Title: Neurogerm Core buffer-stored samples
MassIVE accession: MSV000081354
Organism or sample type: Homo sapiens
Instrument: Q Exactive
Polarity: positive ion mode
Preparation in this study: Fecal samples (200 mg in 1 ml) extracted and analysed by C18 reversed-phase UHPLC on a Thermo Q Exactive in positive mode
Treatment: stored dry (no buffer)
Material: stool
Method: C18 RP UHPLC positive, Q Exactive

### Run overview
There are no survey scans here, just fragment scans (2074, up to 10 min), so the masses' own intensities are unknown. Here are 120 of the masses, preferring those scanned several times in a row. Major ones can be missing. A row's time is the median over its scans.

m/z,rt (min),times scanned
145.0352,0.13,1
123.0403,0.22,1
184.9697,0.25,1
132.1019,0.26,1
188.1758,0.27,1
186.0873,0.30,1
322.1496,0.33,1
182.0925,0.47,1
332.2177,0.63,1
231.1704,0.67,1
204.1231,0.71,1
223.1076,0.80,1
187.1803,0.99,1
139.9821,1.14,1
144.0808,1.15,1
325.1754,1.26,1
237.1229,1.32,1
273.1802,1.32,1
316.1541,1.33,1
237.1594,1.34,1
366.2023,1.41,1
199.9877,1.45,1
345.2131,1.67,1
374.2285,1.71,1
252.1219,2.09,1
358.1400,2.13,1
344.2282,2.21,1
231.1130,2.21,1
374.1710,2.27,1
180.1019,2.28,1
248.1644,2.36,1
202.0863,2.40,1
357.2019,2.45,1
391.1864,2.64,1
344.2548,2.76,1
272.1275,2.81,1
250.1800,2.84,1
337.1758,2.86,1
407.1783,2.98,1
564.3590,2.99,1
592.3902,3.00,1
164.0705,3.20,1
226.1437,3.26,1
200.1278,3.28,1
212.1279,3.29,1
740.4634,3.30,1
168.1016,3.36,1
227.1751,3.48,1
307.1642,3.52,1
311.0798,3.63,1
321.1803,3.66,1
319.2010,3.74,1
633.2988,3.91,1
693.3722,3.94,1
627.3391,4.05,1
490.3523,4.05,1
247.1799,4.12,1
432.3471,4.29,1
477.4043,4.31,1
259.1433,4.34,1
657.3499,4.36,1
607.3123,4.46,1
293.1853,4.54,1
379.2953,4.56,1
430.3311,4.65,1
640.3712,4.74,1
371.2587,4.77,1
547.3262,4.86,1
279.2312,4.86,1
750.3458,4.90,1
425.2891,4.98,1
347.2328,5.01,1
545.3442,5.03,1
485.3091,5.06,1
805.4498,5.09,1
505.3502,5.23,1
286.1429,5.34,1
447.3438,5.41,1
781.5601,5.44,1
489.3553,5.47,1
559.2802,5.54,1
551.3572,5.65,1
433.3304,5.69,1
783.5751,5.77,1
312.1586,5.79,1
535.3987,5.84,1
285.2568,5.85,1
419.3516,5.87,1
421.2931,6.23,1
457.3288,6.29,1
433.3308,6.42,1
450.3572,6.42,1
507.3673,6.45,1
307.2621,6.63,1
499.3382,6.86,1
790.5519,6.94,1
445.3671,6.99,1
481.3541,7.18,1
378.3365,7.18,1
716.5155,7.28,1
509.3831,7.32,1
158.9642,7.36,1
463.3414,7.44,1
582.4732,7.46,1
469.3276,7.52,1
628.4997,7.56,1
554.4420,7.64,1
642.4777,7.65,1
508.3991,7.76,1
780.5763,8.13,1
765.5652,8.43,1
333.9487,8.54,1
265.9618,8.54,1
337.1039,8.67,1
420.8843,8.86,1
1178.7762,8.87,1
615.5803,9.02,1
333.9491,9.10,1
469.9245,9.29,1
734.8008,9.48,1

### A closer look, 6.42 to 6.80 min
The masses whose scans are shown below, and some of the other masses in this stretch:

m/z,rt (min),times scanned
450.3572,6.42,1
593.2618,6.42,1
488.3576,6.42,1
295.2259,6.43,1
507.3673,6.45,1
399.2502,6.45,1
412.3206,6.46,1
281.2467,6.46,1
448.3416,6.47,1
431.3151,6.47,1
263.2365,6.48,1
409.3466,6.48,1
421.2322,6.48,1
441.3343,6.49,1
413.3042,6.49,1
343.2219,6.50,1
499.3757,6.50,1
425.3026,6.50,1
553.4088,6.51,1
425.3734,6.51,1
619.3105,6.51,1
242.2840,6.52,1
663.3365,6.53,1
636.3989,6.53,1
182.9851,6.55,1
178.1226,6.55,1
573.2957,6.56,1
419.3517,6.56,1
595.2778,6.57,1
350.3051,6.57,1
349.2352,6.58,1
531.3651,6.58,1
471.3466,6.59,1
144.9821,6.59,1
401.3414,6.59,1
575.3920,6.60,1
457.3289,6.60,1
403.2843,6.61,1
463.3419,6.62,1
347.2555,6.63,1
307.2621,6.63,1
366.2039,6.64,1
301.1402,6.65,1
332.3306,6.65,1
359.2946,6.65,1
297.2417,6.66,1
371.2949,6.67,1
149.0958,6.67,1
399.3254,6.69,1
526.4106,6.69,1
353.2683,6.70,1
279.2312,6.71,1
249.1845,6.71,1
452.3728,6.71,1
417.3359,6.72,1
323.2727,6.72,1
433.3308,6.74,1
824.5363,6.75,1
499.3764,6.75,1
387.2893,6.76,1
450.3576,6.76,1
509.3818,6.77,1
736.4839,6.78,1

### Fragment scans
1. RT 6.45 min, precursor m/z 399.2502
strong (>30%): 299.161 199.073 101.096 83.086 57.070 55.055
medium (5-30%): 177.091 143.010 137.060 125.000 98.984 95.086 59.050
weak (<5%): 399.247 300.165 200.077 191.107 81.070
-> Best structure, with high confidence: Tri(butoxyethyl)phosphate, CCCCOCCOP(=O)(OCCOCCCC)OCCOCCCC (C18H39O7P, [M+H]+). Estimated probability 0.95. Class: Organic phosphoric acids and derivatives.
Peak formulas, by exact mass: 55.055 C4H7+ | 57.070 C4H9+ | 59.050 C3H7O+ | 83.086 C6H11+ | 95.086 C7H11+ | 98.984 H4O4P+ | 101.096 C6H13O+ | 125.000 C2H6O4P+ | 137.060 C8H9O2+ | 143.010 C2H8O5P+ | 177.091 C11H13O2+ | 191.107 C12H15O2+ | 199.073 C6H16O5P+ | 299.161 C12H28O6P+ | 399.247 precursor
Chance of each structure for C18H39O7P [M+H]+: Tri(butoxyethyl)phosphate, CCCCOCCOP(=O)(OCCOCCCC)OCCOCCCC: 95% | something else: 5%

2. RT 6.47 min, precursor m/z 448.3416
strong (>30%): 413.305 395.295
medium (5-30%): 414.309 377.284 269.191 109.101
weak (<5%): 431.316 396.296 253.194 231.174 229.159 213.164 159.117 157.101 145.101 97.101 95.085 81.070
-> Tentatively CC(CCCC(C)C1CCC2C3C(O)CC4=CC(=O)CCC4(C)C3CCC12C)C(=O)O or a related isomer (C27H42O4, [M+NH4]+). Estimated probability 0.58. Class: Steroids and steroid derivatives.
Peak formulas, by exact mass: 97.101 C7H13+ | 109.101 C8H13+ | 159.117 C12H15+ | 213.164 C16H21+ | 229.159 C16H21O+ | 231.174 C16H23O+ | 377.284 C27H37O+ | 395.295 C27H39O2+ | 413.305 C27H41O3+
Chance of each structure for C27H42O4 [M+NH4]+: CC(CCCC(C)C1CCC2C3C(O)CC4=CC(=O)CCC4(C)C3CCC12C)C(=O)O: 27% | something else: 73%

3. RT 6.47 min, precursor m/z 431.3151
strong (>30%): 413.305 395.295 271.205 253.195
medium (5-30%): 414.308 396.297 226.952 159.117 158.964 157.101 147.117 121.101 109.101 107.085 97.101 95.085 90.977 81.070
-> Comes out with scan 2, and the two masses fit one molecule, C27H42O4, as [M+NH4]+ there and [M+H]+ here. The ion is then C27H43O4+.
Peak formulas, by exact mass: 81.070 C6H9+ | 95.085 C7H11+ | 97.101 C7H13+ | 107.085 C8H11+ | 109.101 C8H13+ | 121.101 C9H13+ | 147.117 C11H15+ | 157.101 C12H13+ | 159.117 C12H15+ | 253.195 C19H25+ | 271.205 C19H27O+ | 395.295 C27H39O2+ | 413.305 C27H41O3+

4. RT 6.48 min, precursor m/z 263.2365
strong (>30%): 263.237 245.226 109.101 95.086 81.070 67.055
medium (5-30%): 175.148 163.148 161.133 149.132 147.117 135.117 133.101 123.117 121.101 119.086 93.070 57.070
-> The ion is C18H31O+. Estimated probability 1.00. Class: Fatty Acyls.
Peak formulas, by exact mass: 57.070 C4H9+ | 67.055 C5H7+ | 81.070 C6H9+ | 93.070 C7H9+ | 95.086 C7H11+ | 109.101 C8H13+ | 119.086 C9H11+ | 121.101 C9H13+ | 123.117 C9H15+ | 133.101 C10H13+ | 135.117 C10H15+ | 147.117 C11H15+ | 149.132 C11H17+ | 161.133 C12H17+ | 163.148 C12H19+ | 175.148 C13H19+ | 245.226 C18H29+ | 263.237 precursor

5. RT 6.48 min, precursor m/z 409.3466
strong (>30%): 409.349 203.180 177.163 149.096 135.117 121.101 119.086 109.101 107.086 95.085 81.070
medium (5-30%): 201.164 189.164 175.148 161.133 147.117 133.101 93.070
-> The ion is C29H45O+. Estimated probability 0.99.
Peak formulas, by exact mass: 81.070 C6H9+ | 93.070 C7H9+ | 95.085 C7H11+ | 107.086 C8H11+ | 109.101 C8H13+ | 119.086 C9H11+ | 121.101 C9H13+ | 133.101 C10H13+ | 135.117 C10H15+ | 147.117 C11H15+ | 149.096 C10H13O+ | 161.133 C12H17+ | 175.148 C13H19+ | 177.163 C13H21+ | 189.164 C14H21+ | 201.164 C15H21+ | 203.180 C15H23+ | 409.349 precursor

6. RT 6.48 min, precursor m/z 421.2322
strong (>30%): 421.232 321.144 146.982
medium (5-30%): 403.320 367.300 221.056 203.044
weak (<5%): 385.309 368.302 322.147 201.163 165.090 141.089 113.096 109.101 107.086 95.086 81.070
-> Appears at about the same time as scan 1, and together they fit one molecule, C18H39O7P, as [M+H]+ there and [M+Na]+ here. That would make the ion C18H39NaO7P+.
Peak formulas, by exact mass: 81.070 C6H9+ | 95.086 C7H11+ | 109.101 C8H13+ | 113.096 C7H13O+ | 146.982 C2H5NaO4P+ | 165.090 C10H13O2+ | 203.044 C6H13NaO4P+ | 221.056 C6H15NaO5P+ | 321.144 C12H27NaO6P+ | 421.232 precursor
Chance of each structure for C18H39O7P [M+Na]+: Tri(butoxyethyl)phosphate, CCCCOCCOP(=O)(OCCOCCCC)OCCOCCCC: 16% | something else: 84%

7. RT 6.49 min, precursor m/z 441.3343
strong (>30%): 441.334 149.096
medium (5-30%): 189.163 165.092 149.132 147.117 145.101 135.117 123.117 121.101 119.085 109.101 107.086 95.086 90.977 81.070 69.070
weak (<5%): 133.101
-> The ion is C29H45O3+. Estimated probability 1.00.
Peak formulas, by exact mass: 69.070 C5H9+ | 81.070 C6H9+ | 95.086 C7H11+ | 107.086 C8H11+ | 109.101 C8H13+ | 119.085 C9H11+ | 121.101 C9H13+ | 123.117 C9H15+ | 133.101 C10H13+ | 135.117 C10H15+ | 145.101 C11H13+ | 147.117 C11H15+ | 149.096 C10H13O+ | 149.132 C11H17+ | 165.092 C10H13O2+ | 189.163 C14H21+ | 441.334 precursor
Chance of each structure: 13'-hydroxy-alpha-tocotrienol, CC(=CCCC(C)=CCCC(C)=CCCC1(C)CCc2c(C)c(O)c(C)c(C)c2O1)CO as [M+H]+: 10% | CC(C)C1=C2C3CCC4C(C)(CCC5C(C)(C)C(O)CCC54C)C3CCC2(C=O)CC1=O as [M+H]+: 6% | CC(=CCCC(C)=CCCC(C)=CCCC(C)(O)CCc1c(C)c(O)c(C)c(C)c1O)CO as [M+H-H2O]+: 4% | CC1C(=O)CCC2C3(C)CCC4CC5CC(C)(C)CCC5(C)CC4(C)C3C(=O)CC12C=O as [M+H]+: 3% | something else: 77%

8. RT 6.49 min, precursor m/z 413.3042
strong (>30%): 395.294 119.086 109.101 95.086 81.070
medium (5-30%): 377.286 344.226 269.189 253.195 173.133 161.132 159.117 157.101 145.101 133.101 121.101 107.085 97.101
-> Appears at about the same time as scan 2, and together they fit one molecule, C27H42O4, as [M+NH4]+ there and [M+H-H2O]+ here. The ion is then C27H41O3+.
Peak formulas, by exact mass: 81.070 C6H9+ | 95.086 C7H11+ | 97.101 C7H13+ | 107.085 C8H11+ | 109.101 C8H13+ | 119.086 C9H11+ | 121.101 C9H13+ | 133.101 C10H13+ | 145.101 C11H13+ | 157.101 C12H13+ | 159.117 C12H15+ | 161.132 C12H17+ | 173.133 C13H17+ | 253.195 C19H25+ | 269.189 C19H25O+ | 377.286 C27H37O+ | 395.294 C27H39O2+

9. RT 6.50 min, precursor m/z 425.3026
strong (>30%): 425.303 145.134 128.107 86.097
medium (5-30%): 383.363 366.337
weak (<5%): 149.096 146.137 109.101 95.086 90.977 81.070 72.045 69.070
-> Fragments with one fitting formula: 145.134 C7H17N2O+, 128.107 C7H14NO+, 86.097 C5H12N+. Commonly read as 86.097 (leucine or isoleucine immonium), though other structures fit. Ranked ion formulas (unconfirmed): C23H41N2O5+, score 0.10. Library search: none.

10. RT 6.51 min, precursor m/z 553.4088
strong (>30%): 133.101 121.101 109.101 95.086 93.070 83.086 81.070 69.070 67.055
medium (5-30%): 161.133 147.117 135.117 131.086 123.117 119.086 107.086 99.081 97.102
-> Best ion formula, uncertain: C32H57O7+. Another ion of the same compound would help confirm this. Estimated probability 0.90.
Peak formulas, by exact mass: 67.055 C5H7+ | 69.070 C5H9+ | 81.070 C6H9+ | 83.086 C6H11+ | 93.070 C7H9+ | 95.086 C7H11+ | 97.102 C7H13+ | 99.081 C6H11O+ | 107.086 C8H11+ | 109.101 C8H13+ | 119.086 C9H11+ | 121.101 C9H13+ | 123.117 C9H15+ | 131.086 C10H11+ | 133.101 C10H13+ | 135.117 C10H15+ | 147.117 C11H15+ | 161.133 C12H17+

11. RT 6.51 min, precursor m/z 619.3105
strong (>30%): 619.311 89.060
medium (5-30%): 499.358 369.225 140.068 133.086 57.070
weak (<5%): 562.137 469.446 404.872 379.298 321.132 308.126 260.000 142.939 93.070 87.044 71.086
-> Fragments with one fitting formula: 93.070 C7H9+, 89.060 C4H9O2+, 87.044 C4H7O2+, 71.086 C5H11+, 57.070 C4H9+. Commonly read as 89.060 (polyethylene glycol unit), though other structures fit. Formula: undetermined. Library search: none.

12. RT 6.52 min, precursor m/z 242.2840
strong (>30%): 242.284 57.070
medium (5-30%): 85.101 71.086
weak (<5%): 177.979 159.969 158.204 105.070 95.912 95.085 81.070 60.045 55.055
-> The ion is C16H36N+. Estimated probability 1.00.
Peak formulas, by exact mass: 55.055 C4H7+ | 57.070 C4H9+ | 71.086 C5H11+ | 85.101 C6H13+ | 242.284 precursor

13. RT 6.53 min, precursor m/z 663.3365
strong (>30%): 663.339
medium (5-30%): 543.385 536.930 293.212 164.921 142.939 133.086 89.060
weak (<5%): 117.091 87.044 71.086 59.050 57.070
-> Fragments with one fitting formula: 133.086 C6H13O3+, 89.060 C4H9O2+, 87.044 C4H7O2+, 71.086 C5H11+, 59.050 C3H7O+, 57.070 C4H9+. Commonly read as 133.086 (polyethylene glycol unit), 89.060 (polyethylene glycol unit), though other structures fit. Formula: undetermined. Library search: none.

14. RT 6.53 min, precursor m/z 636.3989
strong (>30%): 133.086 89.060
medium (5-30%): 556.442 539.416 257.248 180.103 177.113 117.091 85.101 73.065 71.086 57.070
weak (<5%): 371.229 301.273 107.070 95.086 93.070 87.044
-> Ion C28H62NO12S+, likely [M+NH4]+ of C28H58O12S; structure open. Estimated probability 0.82. Class: Organic sulfuric acids and derivatives.
Peak formulas, by exact mass: 57.070 C4H9+ | 71.086 C5H11+ | 73.065 C4H9O+ | 85.101 C6H13+ | 89.060 C4H9O2+ | 117.091 C6H13O2+ | 133.086 C6H13O3+ | 177.113 C8H17O4+ | 180.103 C10H14NO2+ | 257.248 C16H33O2+ | 301.273 C18H37O3+ | 539.416 C28H59O9+
Chance of each structure for C28H58O12S [M+NH4]+: CCCCCCCCCCCCOCCOCCOCCOCCOCCOCCOCCOCCOS(=O)(=O)O: 50% | something else: 50%

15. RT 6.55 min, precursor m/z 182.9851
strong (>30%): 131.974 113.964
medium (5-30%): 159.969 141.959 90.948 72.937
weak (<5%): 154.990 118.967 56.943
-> Likely inorganic or metal-containing ion. Estimated probability 0.80.

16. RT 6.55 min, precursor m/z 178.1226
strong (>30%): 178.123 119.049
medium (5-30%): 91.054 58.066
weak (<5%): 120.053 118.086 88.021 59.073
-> The ion is C11H16NO+. Estimated probability 1.00. Class: Benzene and substituted derivatives.
Peak formulas, by exact mass: 58.066 C3H8N+ | 91.054 C7H7+ | 119.049 C8H7O+ | 178.123 precursor
Chance of each structure for C11H16NO [M]+: (3-formylphenyl)methyl-trimethylazanium, C[N+](C)(C)Cc1cccc(C=O)c1: 34% | (2-formylphenyl)methyl-trimethylazanium, C[N+](C)(C)Cc1ccccc1C=O: 27% | trimethyl(phenacyl)azanium, C[N+](C)(C)CC(=O)c1ccccc1: 16% | (4-formylphenyl)methyl-trimethylazanium, C[N+](C)(C)Cc1ccc(C=O)cc1: 4% | something else: 19%

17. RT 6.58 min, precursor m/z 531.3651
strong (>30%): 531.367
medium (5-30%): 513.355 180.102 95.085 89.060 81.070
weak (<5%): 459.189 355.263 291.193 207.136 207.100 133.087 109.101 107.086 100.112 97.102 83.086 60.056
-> Best ion formula, uncertain: C30H52NaO6+. Estimated probability 0.76.
Peak formulas, by exact mass: 81.070 C6H9+ | 83.086 C6H11+ | 95.085 C7H11+ | 97.102 C7H13+ | 107.086 C8H11+ | 109.101 C8H13+ | 207.100 C10H16NaO3+ | 207.136 C11H20NaO2+ | 291.193 C16H28NaO3+ | 513.355 C30H50NaO5+ | 531.367 precursor

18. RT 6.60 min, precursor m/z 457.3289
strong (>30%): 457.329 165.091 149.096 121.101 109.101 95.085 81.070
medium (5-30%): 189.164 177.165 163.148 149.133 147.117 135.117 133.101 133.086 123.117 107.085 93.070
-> Best ion formula, uncertain: C29H45O4+. Estimated probability 0.80. Class: Prenol lipids. A better scan would help confirm this.
Peak formulas, by exact mass: 81.070 C6H9+ | 93.070 C7H9+ | 95.085 C7H11+ | 107.085 C8H11+ | 109.101 C8H13+ | 121.101 C9H13+ | 123.117 C9H15+ | 133.101 C10H13+ | 135.117 C10H15+ | 147.117 C11H15+ | 149.096 C10H13O+ | 149.133 C11H17+ | 163.148 C12H19+ | 165.091 C10H13O2+ | 177.165 C13H21+ | 189.164 C14H21+ | 457.329 precursor
Chance of each structure for C29H44O4 [M+H]+: CC(=CCCC(C)=CCCC1(C)CCc2c(C)c(O)c(C)c(C)c2O1)CCC=C(CO)CO: 19% | CC(=CCCC1(C)CCc2c(C)c(O)c(C)c(C)c2O1)CCC=C(C)CCCC(C)C(=O)O (in silico): 5% | something else: 76%

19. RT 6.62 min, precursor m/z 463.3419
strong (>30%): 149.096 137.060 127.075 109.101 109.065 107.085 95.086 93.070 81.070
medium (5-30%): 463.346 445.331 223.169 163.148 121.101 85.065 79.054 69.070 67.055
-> The ion is C28H47O5+. Estimated probability 0.95.
Peak formulas, by exact mass: 67.055 C5H7+ | 69.070 C5H9+ | 79.054 C6H7+ | 81.070 C6H9+ | 85.065 C5H9O+ | 93.070 C7H9+ | 95.086 C7H11+ | 107.085 C8H11+ | 109.065 C7H9O+ | 109.101 C8H13+ | 121.101 C9H13+ | 127.075 C7H11O2+ | 137.060 C8H9O2+ | 149.096 C10H13O+ | 163.148 C12H19+ | 223.169 C14H23O2+ | 445.331 C28H45O4+ | 463.346 precursor

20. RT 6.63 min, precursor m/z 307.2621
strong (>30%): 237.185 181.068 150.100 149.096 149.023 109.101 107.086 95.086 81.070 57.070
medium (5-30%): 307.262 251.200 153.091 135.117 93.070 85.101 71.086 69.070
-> The ion is C20H35O2+. Estimated probability 1.00.
Peak formulas, by exact mass: 57.070 C4H9+ | 69.070 C5H9+ | 71.086 C5H11+ | 81.070 C6H9+ | 85.101 C6H13+ | 93.070 C7H9+ | 95.086 C7H11+ | 107.086 C8H11+ | 109.101 C8H13+ | 135.117 C10H15+ | 149.096 C10H13O+ | 153.091 C9H13O2+ | 237.185 C15H25O2+ | 251.200 C16H27O2+ | 307.262 precursor

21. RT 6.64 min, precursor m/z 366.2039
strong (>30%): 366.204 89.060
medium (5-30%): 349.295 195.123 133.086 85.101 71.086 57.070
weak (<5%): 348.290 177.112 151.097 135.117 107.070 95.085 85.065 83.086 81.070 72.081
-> Tentatively Piperolein B, O=C(CCCCCCC=Cc1ccc2c(c1)OCO2)N1CCCCC1 (C21H29NO3, [M+Na]+). Another ion of the same compound would help confirm this. Estimated probability 0.51.
Peak formulas, by exact mass: 57.070 C4H9+ | 71.086 C5H11+ | 81.070 C6H9+ | 85.101 C6H13+ | 95.085 C7H11+ | 107.070 C4H11O3+ | 366.204 precursor

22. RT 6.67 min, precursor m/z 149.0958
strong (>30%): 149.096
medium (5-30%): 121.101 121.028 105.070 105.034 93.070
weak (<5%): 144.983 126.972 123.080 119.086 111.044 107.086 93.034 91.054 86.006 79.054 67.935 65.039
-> Ion C10H13O+, likely [M+H]+ of C10H12O; structure open. Estimated probability 0.71.
Peak formulas, by exact mass: 65.039 C5H5+ | 79.054 C6H7+ | 91.054 C7H7+ | 93.034 C6H5O+ | 93.070 C7H9+ | 105.034 C7H5O+ | 105.070 C8H9+ | 107.086 C8H11+ | 119.086 C9H11+ | 121.101 C9H13+ | 123.080 C8H11O+ | 149.096 precursor
Chance of each structure for C10H12O [M+H]+: Mesitaldehyde, Cc1cc(C)c(C=O)c(C)c1: 11% | Cuminaldehyde, CC(C)c1ccc(C=O)cc1: 3% | 2,4,5-trimethylbenzaldehyde, Cc1cc(C)c(C=O)cc1C: 3% | something else: 83%

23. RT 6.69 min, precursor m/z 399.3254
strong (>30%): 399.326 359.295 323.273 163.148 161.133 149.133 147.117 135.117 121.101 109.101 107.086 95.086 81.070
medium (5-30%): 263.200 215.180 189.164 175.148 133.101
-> The ion is C27H43O2+. Possibly formed in the source. Estimated probability 1.00.
Peak formulas, by exact mass: 81.070 C6H9+ | 95.086 C7H11+ | 107.086 C8H11+ | 109.101 C8H13+ | 121.101 C9H13+ | 133.101 C10H13+ | 135.117 C10H15+ | 147.117 C11H15+ | 149.133 C11H17+ | 161.133 C12H17+ | 163.148 C12H19+ | 175.148 C13H19+ | 189.164 C14H21+ | 215.180 C16H23+ | 263.200 C17H27O2+ | 323.273 C24H35+ | 359.295 C24H39O2+ | 399.326 precursor

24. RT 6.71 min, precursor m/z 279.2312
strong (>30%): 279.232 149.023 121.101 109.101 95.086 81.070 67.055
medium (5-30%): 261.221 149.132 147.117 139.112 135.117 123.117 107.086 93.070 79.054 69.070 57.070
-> The ion is C18H31O2+. Estimated probability 1.00. Class: Fatty Acyls.
Peak formulas, by exact mass: 57.070 C4H9+ | 67.055 C5H7+ | 69.070 C5H9+ | 79.054 C6H7+ | 81.070 C6H9+ | 93.070 C7H9+ | 95.086 C7H11+ | 107.086 C8H11+ | 109.101 C8H13+ | 121.101 C9H13+ | 123.117 C9H15+ | 135.117 C10H15+ | 139.112 C9H15O+ | 147.117 C11H15+ | 149.132 C11H17+ | 261.221 C18H29O+ | 279.232 precursor

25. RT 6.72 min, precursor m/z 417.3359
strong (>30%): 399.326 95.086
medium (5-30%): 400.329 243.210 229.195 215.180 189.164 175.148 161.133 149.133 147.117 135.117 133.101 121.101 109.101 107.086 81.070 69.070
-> The ion is C27H45O3+. Estimated probability 1.00. Class: Steroids and steroid derivatives.
Peak formulas, by exact mass: 69.070 C5H9+ | 81.070 C6H9+ | 95.086 C7H11+ | 107.086 C8H11+ | 109.101 C8H13+ | 121.101 C9H13+ | 133.101 C10H13+ | 135.117 C10H15+ | 147.117 C11H15+ | 149.133 C11H17+ | 161.133 C12H17+ | 175.148 C13H19+ | 189.164 C14H21+ | 215.180 C16H23+ | 229.195 C17H25+ | 243.210 C18H27+ | 399.326 C27H43O2+

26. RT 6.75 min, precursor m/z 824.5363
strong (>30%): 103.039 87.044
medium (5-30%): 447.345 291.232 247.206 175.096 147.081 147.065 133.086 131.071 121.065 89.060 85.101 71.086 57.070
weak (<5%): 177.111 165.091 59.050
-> Tentatively CCCCCCCCCc1ccc(OCCOCCOCCOCCOCCOCCOCCOCCOCCOCCOCCOCCOCC(=O)O)cc1 (C41H74O15, [M+NH4]+). Estimated probability 0.64.
Peak formulas, by exact mass: 57.070 C4H9+ | 59.050 C3H7O+ | 71.086 C5H11+ | 85.101 C6H13+ | 87.044 C4H7O2+ | 89.060 C4H9O2+ | 103.039 C4H7O3+ | 121.065 C8H9O+ | 131.071 C6H11O3+ | 133.086 C6H13O3+ | 147.065 C6H11O4+ | 147.081 C10H11O+ | 165.091 C10H13O2+ | 175.096 C8H15O4+ | 177.111 C8H17O4+ | 247.206 C17H27O+ | 291.232 C19H31O2+ | 447.345 C28H47O4+
Chance of each structure for C41H74O15 [M+NH4]+: CCCCCCCCCc1ccc(OCCOCCOCCOCCOCCOCCOCCOCCOCCOCCOCCOCCOCC(=O)O)cc1: 64% | CCC(C)CCC(CC)c1ccc(OCCOCCOCCOCCOCCOCCOCCOCCOCCOCCOCCOCCOCC(=O)O)cc1: 6% | CCCCCCCCc1ccc(OCCOCCOCCOCCOCCOCCOCCOCCOCCOCCOCCOCCOCC(=O)OC)cc1: 3% | something else: 27%

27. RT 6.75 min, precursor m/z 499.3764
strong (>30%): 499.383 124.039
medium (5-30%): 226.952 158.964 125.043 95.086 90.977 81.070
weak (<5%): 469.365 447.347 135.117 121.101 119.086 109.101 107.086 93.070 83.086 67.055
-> Fragments with one fitting formula: 124.039 C6H6NO2+, 95.086 C7H11+, 81.070 C6H9+. Formula: undetermined. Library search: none.

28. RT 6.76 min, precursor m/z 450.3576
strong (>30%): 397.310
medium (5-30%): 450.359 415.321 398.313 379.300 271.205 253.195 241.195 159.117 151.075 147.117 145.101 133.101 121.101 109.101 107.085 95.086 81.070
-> Ion C27H48NO4+, likely [M+NH4]+ of C27H44O4; structure open. Estimated probability 0.88. Class: Steroids and steroid derivatives.
Peak formulas, by exact mass: 81.070 C6H9+ | 95.086 C7H11+ | 107.085 C8H11+ | 109.101 C8H13+ | 121.101 C9H13+ | 133.101 C10H13+ | 145.101 C11H13+ | 147.117 C11H15+ | 151.075 C9H11O2+ | 159.117 C12H15+ | 241.195 C18H25+ | 379.300 C27H39O+ | 397.310 C27H41O2+ | 415.321 C27H43O3+ | 450.359 precursor
Chance of each structure for C27H44O4 [M+NH4]+: 3beta,7alpha-Dihydroxy-5-cholestenoate, CC(CCCC(C)C1CCC2C3C(O)C=C4CC(O)CCC4(C)C3CCC12C)C(=O)O: 17% | CC(CCCC(C)C1CCC2C3=CCC4CC(O)CCC4(C)C3CC(O)C21C)C(=O)O (in silico): 3% | something else: 80%

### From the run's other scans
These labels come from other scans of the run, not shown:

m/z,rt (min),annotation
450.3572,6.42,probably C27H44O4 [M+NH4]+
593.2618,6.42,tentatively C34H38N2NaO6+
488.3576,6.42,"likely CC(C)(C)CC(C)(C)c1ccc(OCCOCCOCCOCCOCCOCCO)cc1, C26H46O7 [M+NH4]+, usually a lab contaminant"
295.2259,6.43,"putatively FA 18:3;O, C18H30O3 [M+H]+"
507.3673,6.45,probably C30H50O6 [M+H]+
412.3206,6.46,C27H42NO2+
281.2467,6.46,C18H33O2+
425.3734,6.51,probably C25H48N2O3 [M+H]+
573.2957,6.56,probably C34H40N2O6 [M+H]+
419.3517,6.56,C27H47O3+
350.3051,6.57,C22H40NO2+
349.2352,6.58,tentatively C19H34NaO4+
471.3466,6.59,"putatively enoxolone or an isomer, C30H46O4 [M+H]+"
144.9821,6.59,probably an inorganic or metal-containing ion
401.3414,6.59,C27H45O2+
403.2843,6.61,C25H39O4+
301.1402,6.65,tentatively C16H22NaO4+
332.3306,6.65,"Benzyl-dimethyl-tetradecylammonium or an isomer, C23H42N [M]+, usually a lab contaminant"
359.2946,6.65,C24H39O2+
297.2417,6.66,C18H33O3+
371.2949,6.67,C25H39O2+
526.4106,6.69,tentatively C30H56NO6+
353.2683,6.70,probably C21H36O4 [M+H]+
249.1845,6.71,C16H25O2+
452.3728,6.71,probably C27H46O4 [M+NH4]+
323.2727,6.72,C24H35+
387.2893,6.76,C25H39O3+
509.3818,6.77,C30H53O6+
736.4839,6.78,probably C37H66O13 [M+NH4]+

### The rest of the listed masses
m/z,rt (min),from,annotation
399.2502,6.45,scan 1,"Tri(butoxyethyl)phosphate, C18H39O7P [M+H]+, usually a lab contaminant"
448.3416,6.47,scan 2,"tentatively CC(CCCC(C)C1CCC2C3C(O)CC4=CC(=O)CCC4(C)C3CCC12C)C(=O)O or an isomer, C27H42O4 [M+NH4]+"
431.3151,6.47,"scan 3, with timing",probably [M+H]+ of the molecule that gives 448.3416 (C27H42O4)
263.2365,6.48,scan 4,C18H31O+
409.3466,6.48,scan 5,C29H45O+
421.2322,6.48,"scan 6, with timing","probably [M+Na]+ of the molecule that gives 399.2502 (Tri(butoxyethyl)phosphate), usually a lab contaminant"
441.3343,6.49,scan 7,C29H45O3+
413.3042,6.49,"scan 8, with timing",probably [M+H-H2O]+ of the molecule that gives 448.3416 (C27H42O4)
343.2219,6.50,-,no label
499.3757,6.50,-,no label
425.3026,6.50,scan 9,no label
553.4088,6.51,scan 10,tentatively C32H57O7+
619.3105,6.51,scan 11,no label
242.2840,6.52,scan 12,C16H36N+
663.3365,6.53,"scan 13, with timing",probably [M+2Na-H]+ of the molecule that gives 636.3989 (C28H58O12S)
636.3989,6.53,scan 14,probably C28H58O12S [M+NH4]+
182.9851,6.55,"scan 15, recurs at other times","probably an inorganic or metal-containing ion (perhaps background, or a peak's tail)"
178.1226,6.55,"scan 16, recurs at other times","C11H16NO+ (perhaps background, or a peak's tail)"
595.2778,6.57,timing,probably [M+Na]+ of the molecule that gives 573.2957 (C34H40N2O6)
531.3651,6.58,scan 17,tentatively C30H52NaO6+
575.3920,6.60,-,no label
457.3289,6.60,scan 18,tentatively C29H45O4+
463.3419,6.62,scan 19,C28H47O5+
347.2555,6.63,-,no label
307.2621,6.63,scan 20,C20H35O2+
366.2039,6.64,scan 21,"tentatively Piperolein B, C21H29NO3 [M+Na]+"
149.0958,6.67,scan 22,probably C10H12O [M+H]+
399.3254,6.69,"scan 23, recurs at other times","C27H43O2+ (perhaps background, or a peak's tail)"
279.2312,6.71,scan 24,C18H31O2+
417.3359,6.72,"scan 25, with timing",probably [M+H-H2O]+ of the molecule that gives 452.3728 (C27H46O4)
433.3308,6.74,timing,probably [M+H]+ of the molecule that gives 450.3576 (C27H44O4)
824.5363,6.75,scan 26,"tentatively CCCCCCCCCc1ccc(OCCOCCOCCOCCOCCOCCOCCOCCOCCOCCOCCOCCOCC(=O)O)cc1, C41H74O15 [M+NH4]+, usually a lab contaminant"
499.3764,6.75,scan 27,no label
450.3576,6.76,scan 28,probably C27H44O4 [M+NH4]+

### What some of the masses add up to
- At 6.45 min, 2 masses probably come from one molecule, Tri(butoxyethyl)phosphate (C18H39O7P), usually a lab contaminant: 399.2502 [M+H]+ and 421.2322 [M+Na]+.
- At 6.47 min, 3 masses probably come from one molecule, tentatively CC(CCCC(C)C1CCC2C3C(O)CC4=CC(=O)CCC4(C)C3CCC12C)C(=O)O or an isomer (C27H42O4): 448.3416 [M+NH4]+, 431.3151 [M+H]+ and 413.3042 [M+H-H2O]+.
- At 6.53 min, 2 masses probably come from one molecule, C28H58O12S: 636.3989 [M+NH4]+ and 663.3365 [M+2Na-H]+.
- At 6.56 min, 2 masses probably come from one molecule, C34H40N2O6: 573.2957 [M+H]+ and 595.2778 [M+Na]+.
- At 6.71 min, 2 masses probably come from one molecule, C27H46O4: 452.3728 [M+NH4]+ and 417.3359 [M+H-H2O]+.
- At 6.76 min, 2 masses probably come from one molecule, C27H44O4: 450.3576 [M+NH4]+ and 433.3308 [M+H]+.